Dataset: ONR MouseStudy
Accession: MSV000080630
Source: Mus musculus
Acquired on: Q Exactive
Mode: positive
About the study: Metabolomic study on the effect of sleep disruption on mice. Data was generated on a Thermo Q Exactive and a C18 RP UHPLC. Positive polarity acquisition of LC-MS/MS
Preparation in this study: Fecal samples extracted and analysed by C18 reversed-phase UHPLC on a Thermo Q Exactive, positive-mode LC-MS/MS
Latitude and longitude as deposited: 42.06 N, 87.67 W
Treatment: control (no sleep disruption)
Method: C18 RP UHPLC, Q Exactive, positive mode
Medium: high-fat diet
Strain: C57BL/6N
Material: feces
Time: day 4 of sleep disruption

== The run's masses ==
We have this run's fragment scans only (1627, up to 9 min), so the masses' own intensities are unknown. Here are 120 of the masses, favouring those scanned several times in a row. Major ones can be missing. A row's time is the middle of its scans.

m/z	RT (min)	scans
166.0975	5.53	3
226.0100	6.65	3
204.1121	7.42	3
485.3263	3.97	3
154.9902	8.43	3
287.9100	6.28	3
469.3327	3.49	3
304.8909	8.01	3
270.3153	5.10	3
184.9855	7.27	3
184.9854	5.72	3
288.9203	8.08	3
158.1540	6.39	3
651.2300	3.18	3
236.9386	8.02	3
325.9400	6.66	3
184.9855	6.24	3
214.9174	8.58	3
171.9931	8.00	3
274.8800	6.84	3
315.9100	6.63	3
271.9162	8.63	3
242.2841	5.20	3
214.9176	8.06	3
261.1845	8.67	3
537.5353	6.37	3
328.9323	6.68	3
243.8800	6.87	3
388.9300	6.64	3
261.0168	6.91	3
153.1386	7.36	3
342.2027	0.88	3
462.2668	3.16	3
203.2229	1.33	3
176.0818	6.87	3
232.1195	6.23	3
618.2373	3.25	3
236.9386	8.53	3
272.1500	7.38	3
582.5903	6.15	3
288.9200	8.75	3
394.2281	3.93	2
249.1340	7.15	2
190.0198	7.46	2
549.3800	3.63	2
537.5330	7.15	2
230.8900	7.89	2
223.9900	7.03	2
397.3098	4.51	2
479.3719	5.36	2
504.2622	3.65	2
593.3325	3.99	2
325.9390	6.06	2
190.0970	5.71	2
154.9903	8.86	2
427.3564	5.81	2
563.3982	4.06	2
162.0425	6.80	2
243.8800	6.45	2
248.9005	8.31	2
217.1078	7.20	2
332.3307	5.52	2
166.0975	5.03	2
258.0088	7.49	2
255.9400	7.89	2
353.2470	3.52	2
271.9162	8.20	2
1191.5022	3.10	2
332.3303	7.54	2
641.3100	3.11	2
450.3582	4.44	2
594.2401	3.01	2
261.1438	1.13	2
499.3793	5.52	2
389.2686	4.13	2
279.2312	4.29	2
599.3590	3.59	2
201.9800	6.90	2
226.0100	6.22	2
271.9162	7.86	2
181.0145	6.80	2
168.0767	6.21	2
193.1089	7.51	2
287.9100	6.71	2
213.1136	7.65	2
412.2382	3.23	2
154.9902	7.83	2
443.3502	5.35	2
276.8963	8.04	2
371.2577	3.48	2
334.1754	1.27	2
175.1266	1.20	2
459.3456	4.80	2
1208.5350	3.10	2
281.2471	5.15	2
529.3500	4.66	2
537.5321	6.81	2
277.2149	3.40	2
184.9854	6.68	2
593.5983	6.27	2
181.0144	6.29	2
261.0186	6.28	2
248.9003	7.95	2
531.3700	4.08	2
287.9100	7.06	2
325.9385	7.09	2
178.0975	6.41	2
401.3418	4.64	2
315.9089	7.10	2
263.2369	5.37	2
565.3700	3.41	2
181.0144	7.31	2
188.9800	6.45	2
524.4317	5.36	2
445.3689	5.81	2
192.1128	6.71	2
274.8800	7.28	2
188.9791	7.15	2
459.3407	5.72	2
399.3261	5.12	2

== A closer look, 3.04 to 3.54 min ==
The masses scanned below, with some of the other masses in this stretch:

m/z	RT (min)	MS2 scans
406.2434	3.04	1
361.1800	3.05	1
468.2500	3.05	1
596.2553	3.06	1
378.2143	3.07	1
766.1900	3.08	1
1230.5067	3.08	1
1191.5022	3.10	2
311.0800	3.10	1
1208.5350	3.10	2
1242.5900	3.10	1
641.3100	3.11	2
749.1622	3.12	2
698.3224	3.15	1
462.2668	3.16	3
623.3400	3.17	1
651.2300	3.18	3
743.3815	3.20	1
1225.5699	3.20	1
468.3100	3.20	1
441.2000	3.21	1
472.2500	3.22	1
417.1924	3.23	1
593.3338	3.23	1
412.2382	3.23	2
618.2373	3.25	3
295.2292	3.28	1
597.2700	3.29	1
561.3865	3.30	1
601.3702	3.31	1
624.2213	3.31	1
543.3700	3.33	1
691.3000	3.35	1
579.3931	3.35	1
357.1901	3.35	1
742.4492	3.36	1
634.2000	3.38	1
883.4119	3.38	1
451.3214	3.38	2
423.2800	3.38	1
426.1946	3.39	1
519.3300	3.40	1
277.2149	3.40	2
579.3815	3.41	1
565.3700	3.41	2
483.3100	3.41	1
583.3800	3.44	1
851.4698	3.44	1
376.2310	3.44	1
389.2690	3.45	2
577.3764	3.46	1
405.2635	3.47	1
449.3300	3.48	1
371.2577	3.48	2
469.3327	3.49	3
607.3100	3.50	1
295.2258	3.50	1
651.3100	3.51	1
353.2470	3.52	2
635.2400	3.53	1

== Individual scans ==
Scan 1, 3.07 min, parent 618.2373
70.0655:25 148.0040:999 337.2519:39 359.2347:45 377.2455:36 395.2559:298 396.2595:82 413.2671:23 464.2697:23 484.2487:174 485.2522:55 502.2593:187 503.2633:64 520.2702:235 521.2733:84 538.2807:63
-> [M+Na]+ of C26H45NO10S2; a weak lead is 3-Sulfocholyltaurine, CC(CCC(=O)NCCS(=O)(=O)O)C1CCC2C3C(O)CC4CC(OS(=O)(=O)O)CCC4(C)C3CC(O)C12C or something close to it. Likely class: Steroids and steroid derivatives.
Chance of each structure for C26H45NO10S2 [M+Na]+:
- 3-Sulfocholyltaurine, CC(CCC(=O)NCCS(=O)(=O)O)C1CCC2C3C(O)CC4CC(OS(=O)(=O)O)CCC4(C)C3CC(O)C12C, p=14%
- CC(CCC(=O)NCCS(=O)(=O)O)C1CCC2C3C(OS(=O)(=O)O)CC4CC(O)CCC4(C)C3CC(O)C12C, p=9%
- CC(CCC(=O)NCCS(=O)(=O)O)C1CCC2C3C(OS(=O)(=O)O)C(O)C4CC(O)CCC4(C)C3CCC12C, p=7%
- none of these, p=70%

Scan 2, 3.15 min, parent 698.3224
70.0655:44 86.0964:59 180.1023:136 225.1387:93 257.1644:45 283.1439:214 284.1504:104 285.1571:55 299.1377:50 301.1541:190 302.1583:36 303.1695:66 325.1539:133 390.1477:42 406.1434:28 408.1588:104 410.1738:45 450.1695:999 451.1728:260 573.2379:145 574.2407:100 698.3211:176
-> Ion C35H48N5O8S+, likely [M+H]+ of C35H47N5O8S; structure open. Likely class: Tetrapyrroles and derivatives.

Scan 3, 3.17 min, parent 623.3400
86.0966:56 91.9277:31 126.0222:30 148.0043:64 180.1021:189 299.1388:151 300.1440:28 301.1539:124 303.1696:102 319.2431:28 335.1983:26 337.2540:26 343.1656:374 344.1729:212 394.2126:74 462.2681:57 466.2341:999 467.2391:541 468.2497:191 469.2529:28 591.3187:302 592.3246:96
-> Ion formula probably C34H47N4O7+.

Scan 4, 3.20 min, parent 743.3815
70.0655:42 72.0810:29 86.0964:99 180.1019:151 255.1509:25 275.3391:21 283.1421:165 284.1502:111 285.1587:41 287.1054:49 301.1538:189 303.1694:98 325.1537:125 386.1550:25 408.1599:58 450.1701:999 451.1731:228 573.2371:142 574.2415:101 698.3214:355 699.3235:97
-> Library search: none. No confident formula. Mass differences fit C2H7N to 698.3214. Fragments with one fitting formula: 86.0964 C5H12N+.

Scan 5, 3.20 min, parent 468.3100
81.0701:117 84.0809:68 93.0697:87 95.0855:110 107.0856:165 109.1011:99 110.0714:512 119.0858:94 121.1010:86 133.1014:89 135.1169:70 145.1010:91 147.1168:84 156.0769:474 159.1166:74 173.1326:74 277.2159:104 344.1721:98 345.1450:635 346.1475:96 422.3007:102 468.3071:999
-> Ion formula probably C24H42N3O6+. A better scan would help confirm this.

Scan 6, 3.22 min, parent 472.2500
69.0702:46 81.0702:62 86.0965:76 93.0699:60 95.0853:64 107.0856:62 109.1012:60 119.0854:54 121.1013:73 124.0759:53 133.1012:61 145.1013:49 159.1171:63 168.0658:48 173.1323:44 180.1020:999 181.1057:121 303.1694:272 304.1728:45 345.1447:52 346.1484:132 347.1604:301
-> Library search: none. No confident formula. Fragments with one fitting formula: 159.1171 C12H15+, 121.1013 C9H13+, 107.0856 C8H11+, 95.0853 C7H11+, 86.0965 C5H12N+.

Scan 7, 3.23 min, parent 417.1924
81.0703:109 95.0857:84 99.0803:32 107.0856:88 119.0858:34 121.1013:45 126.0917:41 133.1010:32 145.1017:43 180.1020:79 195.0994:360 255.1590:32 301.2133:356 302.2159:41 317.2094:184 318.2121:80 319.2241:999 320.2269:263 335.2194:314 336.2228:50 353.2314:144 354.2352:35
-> Ion formula probably C18H34NaO7S+.
Chance of each structure for C18H34O7S [M+Na]+:
- 8-(3-octyloxiran-2-yl)-8-sulfooctaneperoxoic acid, CCCCCCCCC1OC1C(CCCCCCC(=O)OO)S(=O)(=O)O, p=8%
- 9-(3-heptyloxiran-2-yl)-9-sulfononaneperoxoic acid, CCCCCCCC1OC1C(CCCCCCCC(=O)OO)S(=O)(=O)O, p=7%
- 10-hydroxy-11-(3-pentyloxiran-2-yl)-9-sulfoundecanoic acid, CCCCCC1OC1CC(O)C(CCCCCCCC(=O)O)S(=O)(=O)O, p=6%
- none of these, p=79%

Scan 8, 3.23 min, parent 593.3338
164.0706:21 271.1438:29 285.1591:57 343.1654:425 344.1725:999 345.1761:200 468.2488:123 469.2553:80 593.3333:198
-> Ion C33H45N4O6+, likely [M+H]+ of C33H44N4O6; structure open. Likely class: Tetrapyrroles and derivatives.
Chance of each structure for C33H44N4O6 [M+H]+:
- CCC1=C(C)C(Cc2[nH]c(C=C3N=C(CC4NC(=O)C(C)C4CC)C(C)=C3CCC(=O)O)c(CCC(=O)O)c2C)NC1=O (in silico), p=16%
- none of these, p=84%

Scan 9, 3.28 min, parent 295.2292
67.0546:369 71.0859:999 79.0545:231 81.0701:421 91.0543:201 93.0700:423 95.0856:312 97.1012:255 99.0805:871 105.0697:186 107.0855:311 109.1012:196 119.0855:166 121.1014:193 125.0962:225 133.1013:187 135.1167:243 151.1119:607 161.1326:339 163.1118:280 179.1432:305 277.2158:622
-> Ion formula probably C18H31O3+.

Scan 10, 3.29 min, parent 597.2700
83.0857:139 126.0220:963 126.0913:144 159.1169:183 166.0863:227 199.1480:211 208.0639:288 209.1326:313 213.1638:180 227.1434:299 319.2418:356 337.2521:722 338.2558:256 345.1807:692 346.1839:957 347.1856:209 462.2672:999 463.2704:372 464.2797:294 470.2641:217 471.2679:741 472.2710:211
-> Ion formula probably C34H37N4O6+. This spectrum alone may not be enough to confirm it.

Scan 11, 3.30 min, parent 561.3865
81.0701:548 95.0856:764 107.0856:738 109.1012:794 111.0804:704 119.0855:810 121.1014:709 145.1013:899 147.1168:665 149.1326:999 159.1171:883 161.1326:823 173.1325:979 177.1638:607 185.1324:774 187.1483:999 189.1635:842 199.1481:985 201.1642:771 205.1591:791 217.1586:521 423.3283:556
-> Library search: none. No confident formula. Fragments with one fitting formula: 173.1325 C13H17+, 161.1326 C12H17+, 159.1171 C12H15+, 149.1326 C11H17+, 145.1013 C11H13+.

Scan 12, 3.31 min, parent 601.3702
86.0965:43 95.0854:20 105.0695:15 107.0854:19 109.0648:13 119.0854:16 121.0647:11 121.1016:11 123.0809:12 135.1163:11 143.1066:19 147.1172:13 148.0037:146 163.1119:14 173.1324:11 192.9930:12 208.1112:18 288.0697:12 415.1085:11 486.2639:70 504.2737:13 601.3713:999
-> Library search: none. No confident formula. Fragments with one fitting formula: 119.0854 C9H11+, 107.0854 C8H11+, 105.0695 C8H9+, 95.0854 C7H11+, 86.0965 C5H12N+.

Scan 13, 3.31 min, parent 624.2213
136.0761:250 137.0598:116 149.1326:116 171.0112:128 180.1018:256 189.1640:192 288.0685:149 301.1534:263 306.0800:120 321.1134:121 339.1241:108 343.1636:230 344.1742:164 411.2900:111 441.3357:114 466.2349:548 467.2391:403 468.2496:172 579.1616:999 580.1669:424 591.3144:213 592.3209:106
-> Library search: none. No confident formula. Mass differences fit C2H7N to 579.1616. Fragments with one fitting formula: 149.1326 C11H17+, 136.0761 C8H10NO+.

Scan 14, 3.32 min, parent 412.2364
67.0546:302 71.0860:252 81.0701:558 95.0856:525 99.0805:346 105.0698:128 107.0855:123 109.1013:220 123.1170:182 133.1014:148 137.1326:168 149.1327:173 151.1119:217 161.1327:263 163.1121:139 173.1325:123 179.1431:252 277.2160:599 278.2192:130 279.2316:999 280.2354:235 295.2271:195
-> Ion C18H38NO7S+, likely [M+NH4]+ of C18H34O7S; structure open.

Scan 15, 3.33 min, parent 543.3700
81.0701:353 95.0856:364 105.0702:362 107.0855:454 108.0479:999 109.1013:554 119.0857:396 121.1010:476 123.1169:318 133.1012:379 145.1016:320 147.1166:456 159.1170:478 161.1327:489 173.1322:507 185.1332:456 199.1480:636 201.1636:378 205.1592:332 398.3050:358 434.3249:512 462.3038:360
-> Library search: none. No confident formula. Fragments with one fitting formula: 173.1322 C13H17+, 161.1327 C12H17+, 159.1170 C12H15+, 121.1010 C9H13+, 109.1013 C8H13+.

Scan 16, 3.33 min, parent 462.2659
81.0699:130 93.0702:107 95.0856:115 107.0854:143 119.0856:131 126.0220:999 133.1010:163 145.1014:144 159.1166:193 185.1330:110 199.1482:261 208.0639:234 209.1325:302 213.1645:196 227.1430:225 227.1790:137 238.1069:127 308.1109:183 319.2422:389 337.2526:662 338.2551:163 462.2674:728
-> Ion formula probably C26H40NO4S+.

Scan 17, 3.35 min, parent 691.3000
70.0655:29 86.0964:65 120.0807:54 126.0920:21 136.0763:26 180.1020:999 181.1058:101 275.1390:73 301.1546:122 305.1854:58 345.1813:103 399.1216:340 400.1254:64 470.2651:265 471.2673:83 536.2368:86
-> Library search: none. No confident formula. Fragments with one fitting formula: 120.0807 C8H10N+, 86.0964 C5H12N+.

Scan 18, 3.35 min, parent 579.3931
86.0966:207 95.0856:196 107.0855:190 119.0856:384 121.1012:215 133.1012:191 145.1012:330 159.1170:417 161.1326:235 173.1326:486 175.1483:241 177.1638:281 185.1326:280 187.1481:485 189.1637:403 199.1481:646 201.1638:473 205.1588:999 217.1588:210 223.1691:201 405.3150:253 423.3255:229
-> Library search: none. No confident formula. Fragments with one fitting formula: 173.1326 C13H17+, 161.1326 C12H17+, 159.1170 C12H15+, 145.1012 C11H13+, 119.0856 C9H11+.

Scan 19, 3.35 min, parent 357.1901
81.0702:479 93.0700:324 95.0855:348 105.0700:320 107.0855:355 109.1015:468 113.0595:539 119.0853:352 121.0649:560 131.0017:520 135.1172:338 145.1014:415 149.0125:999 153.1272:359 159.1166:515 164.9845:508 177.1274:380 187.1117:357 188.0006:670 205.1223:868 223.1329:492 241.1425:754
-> Ion formula probably C18H29O7+.

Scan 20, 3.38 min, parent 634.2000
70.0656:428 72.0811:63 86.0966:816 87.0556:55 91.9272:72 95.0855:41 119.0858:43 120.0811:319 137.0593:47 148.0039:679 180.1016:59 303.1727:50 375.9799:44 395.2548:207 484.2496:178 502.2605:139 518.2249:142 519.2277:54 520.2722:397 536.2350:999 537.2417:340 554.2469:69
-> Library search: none. No confident formula. Fragments with one fitting formula: 120.0811 C8H10N+, 87.0556 C3H7N2O+, 86.0966 C5H12N+, 72.0811 C4H10N+, 70.0656 C4H8N+.

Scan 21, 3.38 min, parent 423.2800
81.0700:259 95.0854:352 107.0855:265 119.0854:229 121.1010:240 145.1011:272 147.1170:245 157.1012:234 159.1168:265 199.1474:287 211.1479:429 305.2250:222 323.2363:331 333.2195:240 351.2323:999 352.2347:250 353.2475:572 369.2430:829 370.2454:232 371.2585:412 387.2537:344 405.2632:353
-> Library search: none. No confident formula. Fragments with one fitting formula: 159.1168 C12H15+, 145.1011 C11H13+, 107.0855 C8H11+, 95.0854 C7H11+, 81.0700 C6H9+.

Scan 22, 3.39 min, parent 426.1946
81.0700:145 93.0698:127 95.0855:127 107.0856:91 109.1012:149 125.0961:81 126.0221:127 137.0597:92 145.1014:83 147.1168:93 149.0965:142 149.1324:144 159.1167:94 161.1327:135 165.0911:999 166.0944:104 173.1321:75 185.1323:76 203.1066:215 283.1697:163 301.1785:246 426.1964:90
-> Ion formula probably C21H32NO6S+.

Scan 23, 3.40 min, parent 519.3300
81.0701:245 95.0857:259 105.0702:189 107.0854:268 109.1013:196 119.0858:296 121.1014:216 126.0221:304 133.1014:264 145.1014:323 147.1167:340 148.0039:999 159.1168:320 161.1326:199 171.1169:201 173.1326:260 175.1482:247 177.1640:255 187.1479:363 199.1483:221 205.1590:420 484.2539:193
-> Ion formula probably C30H47O7+.

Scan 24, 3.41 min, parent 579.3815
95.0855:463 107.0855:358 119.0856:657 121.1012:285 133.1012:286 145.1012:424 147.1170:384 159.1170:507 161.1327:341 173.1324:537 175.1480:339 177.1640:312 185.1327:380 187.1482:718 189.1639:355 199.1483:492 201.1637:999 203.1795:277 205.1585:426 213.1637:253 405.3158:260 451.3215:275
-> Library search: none. Candidate ion formulas, none certain: C33H56O6P+ 0.34. Fragments with one fitting formula: 173.1324 C13H17+, 159.1170 C12H15+, 145.1012 C11H13+, 119.0856 C9H11+, 95.0855 C7H11+.

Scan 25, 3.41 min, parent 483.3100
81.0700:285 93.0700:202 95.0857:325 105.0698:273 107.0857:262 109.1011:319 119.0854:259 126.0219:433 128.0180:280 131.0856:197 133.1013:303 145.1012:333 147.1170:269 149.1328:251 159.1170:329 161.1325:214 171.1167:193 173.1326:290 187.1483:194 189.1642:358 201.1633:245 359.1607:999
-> Ion formula probably C30H43O5+. This ion alone may not settle the call.

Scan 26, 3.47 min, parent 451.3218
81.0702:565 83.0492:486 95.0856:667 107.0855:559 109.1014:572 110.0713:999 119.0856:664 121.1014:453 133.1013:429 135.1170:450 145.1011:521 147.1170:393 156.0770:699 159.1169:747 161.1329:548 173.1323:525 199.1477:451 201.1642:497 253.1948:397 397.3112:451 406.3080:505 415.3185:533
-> The ion is C30H43O3+. Likely class: Prenol lipids.

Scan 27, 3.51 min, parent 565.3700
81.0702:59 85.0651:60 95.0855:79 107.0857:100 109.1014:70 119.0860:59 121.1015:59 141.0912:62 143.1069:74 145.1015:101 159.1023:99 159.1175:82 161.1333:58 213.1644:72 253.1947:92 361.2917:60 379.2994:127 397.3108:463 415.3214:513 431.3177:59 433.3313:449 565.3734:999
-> Ion formula probably C32H53O8+. Likely class: Steroids and steroid derivatives.

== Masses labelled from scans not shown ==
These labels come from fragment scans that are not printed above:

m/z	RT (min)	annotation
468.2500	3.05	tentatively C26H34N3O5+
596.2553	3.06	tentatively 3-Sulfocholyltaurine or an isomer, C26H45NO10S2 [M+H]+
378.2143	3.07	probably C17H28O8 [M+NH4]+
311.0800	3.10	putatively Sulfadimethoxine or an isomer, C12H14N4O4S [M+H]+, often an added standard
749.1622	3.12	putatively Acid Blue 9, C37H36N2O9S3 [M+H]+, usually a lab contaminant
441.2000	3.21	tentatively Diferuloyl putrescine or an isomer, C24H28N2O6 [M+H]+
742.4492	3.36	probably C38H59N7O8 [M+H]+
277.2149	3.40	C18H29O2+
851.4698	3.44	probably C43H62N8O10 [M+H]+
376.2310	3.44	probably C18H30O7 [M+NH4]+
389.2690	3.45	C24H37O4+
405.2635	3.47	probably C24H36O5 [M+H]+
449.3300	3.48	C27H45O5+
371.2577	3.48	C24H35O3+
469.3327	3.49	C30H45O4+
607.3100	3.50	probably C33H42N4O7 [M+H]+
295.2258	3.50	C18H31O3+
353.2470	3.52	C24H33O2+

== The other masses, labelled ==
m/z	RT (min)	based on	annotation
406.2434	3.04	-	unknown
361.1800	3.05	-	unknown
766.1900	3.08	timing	probably [M+NH4]+ of the molecule that gives 749.1622 (putatively Acid Blue 9), usually a lab contaminant
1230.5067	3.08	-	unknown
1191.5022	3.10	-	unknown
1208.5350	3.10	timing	probably [2M+NH4]+ of the molecule that gives 596.2553 (tentatively 3-Sulfocholyltaurine or an isomer)
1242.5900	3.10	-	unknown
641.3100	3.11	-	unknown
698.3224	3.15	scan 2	probably C35H47N5O8S [M+H]+
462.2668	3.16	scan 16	tentatively C26H40NO4S+
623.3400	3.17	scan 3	tentatively C34H47N4O7+
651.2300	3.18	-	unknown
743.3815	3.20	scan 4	unknown
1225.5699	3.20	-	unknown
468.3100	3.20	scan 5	tentatively C24H42N3O6+
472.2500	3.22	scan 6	unknown
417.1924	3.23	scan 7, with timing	probably [M+Na]+ of the molecule that gives 412.2382 (C18H34O7S)
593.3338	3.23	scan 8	probably C33H44N4O6 [M+H]+
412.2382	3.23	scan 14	probably C18H34O7S [M+NH4]+
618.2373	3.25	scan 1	tentatively 3-Sulfocholyltaurine or an isomer, C26H45NO10S2 [M+Na]+
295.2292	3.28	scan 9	tentatively C18H31O3+
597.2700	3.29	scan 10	tentatively C34H37N4O6+
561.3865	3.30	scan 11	unknown
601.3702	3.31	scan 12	unknown
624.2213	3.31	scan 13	unknown
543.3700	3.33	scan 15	unknown
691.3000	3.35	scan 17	unknown
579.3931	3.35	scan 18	unknown
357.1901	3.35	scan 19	tentatively C18H29O7+
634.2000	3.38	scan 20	unknown
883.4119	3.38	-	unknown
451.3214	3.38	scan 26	C30H43O3+
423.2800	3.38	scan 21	unknown
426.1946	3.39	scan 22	tentatively C21H32NO6S+
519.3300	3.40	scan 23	tentatively C30H47O7+
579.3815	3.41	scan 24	unknown
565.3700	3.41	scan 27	tentatively C32H53O8+
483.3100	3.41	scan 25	tentatively C30H43O5+
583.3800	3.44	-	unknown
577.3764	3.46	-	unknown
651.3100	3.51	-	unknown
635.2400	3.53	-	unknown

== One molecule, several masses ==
- At 3.06 min, 2 masses probably come from one molecule, tentatively 3-Sulfocholyltaurine or an isomer (C26H45NO10S2): 596.2553 [M+H]+ and 1208.5350 [2M+NH4]+.
- At 3.12 min, 2 masses probably come from one molecule, putatively Acid Blue 9 (C37H36N2O9S3), usually a lab contaminant: 749.1622 [M+H]+ and 766.1900 [M+NH4]+.
- At 3.23 min, 2 masses probably come from one molecule, C18H34O7S: 412.2382 [M+NH4]+ and 417.1924 [M+Na]+.